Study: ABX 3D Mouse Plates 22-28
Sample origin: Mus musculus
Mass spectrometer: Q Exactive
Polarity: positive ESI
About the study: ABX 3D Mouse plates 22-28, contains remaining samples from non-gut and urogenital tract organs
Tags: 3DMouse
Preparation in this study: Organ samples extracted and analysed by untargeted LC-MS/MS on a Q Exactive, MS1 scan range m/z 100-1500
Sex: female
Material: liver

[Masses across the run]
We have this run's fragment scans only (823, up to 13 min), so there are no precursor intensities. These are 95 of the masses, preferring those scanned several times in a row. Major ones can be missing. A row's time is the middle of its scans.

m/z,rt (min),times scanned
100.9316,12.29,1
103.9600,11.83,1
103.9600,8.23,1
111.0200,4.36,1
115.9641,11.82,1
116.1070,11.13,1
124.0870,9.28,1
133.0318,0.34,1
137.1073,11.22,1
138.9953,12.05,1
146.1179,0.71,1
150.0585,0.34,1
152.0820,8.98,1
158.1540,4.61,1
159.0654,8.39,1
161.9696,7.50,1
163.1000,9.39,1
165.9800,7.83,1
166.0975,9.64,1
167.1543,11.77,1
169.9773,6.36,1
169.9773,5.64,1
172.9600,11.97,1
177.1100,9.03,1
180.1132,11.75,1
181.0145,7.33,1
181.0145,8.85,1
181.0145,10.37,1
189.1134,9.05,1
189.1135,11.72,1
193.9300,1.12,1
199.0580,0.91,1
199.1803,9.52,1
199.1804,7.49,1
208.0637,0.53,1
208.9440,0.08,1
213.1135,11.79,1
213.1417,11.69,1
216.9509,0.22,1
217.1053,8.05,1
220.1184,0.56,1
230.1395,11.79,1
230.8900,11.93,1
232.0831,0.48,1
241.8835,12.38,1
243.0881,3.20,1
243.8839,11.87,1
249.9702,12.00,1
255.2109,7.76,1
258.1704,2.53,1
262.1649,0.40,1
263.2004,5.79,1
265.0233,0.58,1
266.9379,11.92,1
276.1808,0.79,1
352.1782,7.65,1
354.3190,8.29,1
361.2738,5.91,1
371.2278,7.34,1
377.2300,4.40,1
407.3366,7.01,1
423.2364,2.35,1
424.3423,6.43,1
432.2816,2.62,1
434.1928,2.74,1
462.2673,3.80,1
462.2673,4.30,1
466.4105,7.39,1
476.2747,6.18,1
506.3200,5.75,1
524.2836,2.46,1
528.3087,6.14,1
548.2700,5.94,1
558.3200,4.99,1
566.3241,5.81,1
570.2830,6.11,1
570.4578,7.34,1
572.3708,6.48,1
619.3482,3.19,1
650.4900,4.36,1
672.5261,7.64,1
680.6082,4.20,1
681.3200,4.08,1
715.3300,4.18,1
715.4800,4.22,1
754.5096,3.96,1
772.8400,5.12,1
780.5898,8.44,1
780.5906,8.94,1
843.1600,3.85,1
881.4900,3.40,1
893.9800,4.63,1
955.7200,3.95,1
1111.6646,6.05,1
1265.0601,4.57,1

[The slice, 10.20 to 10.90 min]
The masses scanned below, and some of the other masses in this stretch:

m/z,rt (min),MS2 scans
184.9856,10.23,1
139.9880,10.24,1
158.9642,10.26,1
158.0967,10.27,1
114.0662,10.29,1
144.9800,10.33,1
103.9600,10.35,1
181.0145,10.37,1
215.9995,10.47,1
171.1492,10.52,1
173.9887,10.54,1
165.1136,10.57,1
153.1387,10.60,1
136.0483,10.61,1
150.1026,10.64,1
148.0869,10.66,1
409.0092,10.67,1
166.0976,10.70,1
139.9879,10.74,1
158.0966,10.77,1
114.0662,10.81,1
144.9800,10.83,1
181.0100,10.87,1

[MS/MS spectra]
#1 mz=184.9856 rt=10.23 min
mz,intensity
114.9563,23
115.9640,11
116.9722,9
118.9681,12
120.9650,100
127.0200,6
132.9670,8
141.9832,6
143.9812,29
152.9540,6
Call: Likely inorganic or metal-containing ion. Confidence 0.80.

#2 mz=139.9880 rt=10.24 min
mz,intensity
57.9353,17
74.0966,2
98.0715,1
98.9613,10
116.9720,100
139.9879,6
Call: Likely inorganic or metal-containing ion. Confidence 0.80.

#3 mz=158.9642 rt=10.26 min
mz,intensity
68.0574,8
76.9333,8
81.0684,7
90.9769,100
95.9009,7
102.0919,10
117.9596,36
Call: Likely salt cluster ion. Confidence 0.80.

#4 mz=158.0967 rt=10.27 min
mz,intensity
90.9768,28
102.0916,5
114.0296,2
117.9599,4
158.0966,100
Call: Likely inorganic or metal-containing ion. A better scan would help confirm this. Confidence 0.78.

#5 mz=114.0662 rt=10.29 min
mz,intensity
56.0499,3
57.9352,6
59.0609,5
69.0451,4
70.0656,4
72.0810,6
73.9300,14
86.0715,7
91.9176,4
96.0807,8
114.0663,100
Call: C4H8N3O+; most likely C4H7N3O as [M+H]+. No structure assigned.

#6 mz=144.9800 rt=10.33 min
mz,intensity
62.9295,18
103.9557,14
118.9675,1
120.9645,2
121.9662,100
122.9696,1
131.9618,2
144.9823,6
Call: Likely inorganic or metal-containing ion. A better scan would help confirm this. Confidence 0.78.

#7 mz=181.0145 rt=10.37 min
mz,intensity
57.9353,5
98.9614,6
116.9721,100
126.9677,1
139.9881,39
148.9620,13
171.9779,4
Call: Likely inorganic or metal-containing ion. Confidence 0.80.

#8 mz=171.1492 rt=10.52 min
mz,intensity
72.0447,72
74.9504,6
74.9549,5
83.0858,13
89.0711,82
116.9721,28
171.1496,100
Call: Tentatively 3-Cyclohexyl-1,1-dimethylurea, CN(C)C(=O)NC1CCCCC1 (C9H18N2O, [M+H]+). Confidence 0.57.
Annotated peaks: 72.0447 C3H6NO+ loss of C6H13N; 83.0858 C6H11+ loss of C3H8N2O; 89.0711 C3H9N2O+ loss of C6H10; 171.1496 precursor
Chance of each structure for C9H18N2O [M+H]+: 3-Cyclohexyl-1,1-dimethylurea, CN(C)C(=O)NC1CCCCC1: 0.57; none of these: 0.43

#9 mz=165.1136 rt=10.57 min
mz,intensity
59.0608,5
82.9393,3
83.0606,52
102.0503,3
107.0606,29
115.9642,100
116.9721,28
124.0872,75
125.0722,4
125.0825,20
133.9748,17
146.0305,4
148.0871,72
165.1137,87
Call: Best ion formula, uncertain: C8H13N4+. Confidence 0.88.
Annotated peaks: 59.0608 C2H7N2+; 83.0606 C4H7N2+ loss of C4H6N2; 107.0606 C6H7N2+ loss of C2H6N2; 124.0872 C6H10N3+ loss of C2H3N; 125.0825 C5H9N4+ loss of C3H4; 148.0871 C8H10N3+ loss of NH3; 165.1137 precursor

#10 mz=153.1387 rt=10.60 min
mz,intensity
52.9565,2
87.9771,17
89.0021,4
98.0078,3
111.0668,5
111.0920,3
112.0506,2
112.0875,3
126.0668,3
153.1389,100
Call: Best ion formula, uncertain: C9H17N2+. A better scan would help confirm this.

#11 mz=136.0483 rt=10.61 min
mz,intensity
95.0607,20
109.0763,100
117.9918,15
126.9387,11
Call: The ion is C4H7N3NaO+. Another ion of the same compound would help confirm this.

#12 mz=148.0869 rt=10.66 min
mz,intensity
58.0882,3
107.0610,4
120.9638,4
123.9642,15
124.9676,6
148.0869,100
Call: The ion is C8H10N3+. A better scan would help confirm this.

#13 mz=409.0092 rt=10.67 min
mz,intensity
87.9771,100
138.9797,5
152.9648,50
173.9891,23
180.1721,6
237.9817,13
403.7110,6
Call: Likely inorganic or metal-containing ion. Confidence 0.80.

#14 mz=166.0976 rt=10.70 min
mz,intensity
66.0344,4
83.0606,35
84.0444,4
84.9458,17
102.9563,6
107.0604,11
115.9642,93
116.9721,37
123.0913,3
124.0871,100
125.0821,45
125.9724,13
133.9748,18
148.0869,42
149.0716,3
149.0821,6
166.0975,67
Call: C8H12N3O+; most likely C8H11N3O as [M+H]+. No structure assigned.

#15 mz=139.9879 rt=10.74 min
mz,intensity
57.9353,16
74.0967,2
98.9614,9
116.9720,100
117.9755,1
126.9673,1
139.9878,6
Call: Likely inorganic or metal-containing ion. Confidence 0.80.

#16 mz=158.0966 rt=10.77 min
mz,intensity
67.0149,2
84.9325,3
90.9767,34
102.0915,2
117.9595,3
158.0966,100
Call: Likely inorganic or metal-containing ion. A better scan would help confirm this. Confidence 0.78.

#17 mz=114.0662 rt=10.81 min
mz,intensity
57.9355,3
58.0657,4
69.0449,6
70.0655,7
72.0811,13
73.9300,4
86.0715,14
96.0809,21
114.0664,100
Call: C4H8N3O+; most likely C4H7N3O as [M+H]+. No structure assigned.

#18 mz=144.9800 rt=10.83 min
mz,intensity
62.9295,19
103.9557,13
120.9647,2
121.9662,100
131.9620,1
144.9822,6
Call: Likely inorganic or metal-containing ion. A better scan would help confirm this. Confidence 0.78.

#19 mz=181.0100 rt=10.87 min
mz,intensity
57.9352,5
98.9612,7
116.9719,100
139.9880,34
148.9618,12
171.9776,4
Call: Likely inorganic or metal-containing ion. Confidence 0.80.

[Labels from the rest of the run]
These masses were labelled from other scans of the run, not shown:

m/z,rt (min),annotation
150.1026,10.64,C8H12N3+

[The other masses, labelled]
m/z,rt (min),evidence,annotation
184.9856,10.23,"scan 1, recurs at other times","probably an inorganic or metal-containing ion (perhaps background, or a peak's tail)"
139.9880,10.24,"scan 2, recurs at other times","probably an inorganic or metal-containing ion (perhaps background, or a peak's tail)"
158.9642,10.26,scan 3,probably a salt cluster ion
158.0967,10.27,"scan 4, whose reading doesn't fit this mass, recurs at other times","unknown (perhaps background, or a peak's tail)"
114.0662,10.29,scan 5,probably C4H7N3O [M+H]+
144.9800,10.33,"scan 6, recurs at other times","probably an inorganic or metal-containing ion (perhaps background, or a peak's tail)"
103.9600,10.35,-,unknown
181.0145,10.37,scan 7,probably an inorganic or metal-containing ion
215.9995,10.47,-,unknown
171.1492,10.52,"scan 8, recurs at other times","tentatively 3-Cyclohexyl-1,1-dimethylurea, C9H18N2O [M+H]+ (perhaps background, or a peak's tail)"
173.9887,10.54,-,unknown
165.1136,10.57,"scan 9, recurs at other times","tentatively C8H13N4+ (perhaps background, or a peak's tail)"
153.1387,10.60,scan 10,tentatively C9H17N2+
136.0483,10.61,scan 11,probably C4H7N3NaO+
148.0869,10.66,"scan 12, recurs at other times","probably C8H10N3+ (perhaps background, or a peak's tail)"
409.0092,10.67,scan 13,probably an inorganic or metal-containing ion
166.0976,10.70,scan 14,probably C8H11N3O [M+H]+
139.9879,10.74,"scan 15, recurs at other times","probably an inorganic or metal-containing ion (perhaps background, or a peak's tail)"
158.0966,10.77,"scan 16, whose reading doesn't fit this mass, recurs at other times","unknown (perhaps background, or a peak's tail)"
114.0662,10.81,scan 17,probably C4H7N3O [M+H]+
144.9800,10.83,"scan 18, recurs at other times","probably an inorganic or metal-containing ion (perhaps background, or a peak's tail)"
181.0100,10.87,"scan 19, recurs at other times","probably an inorganic or metal-containing ion (perhaps background, or a peak's tail)"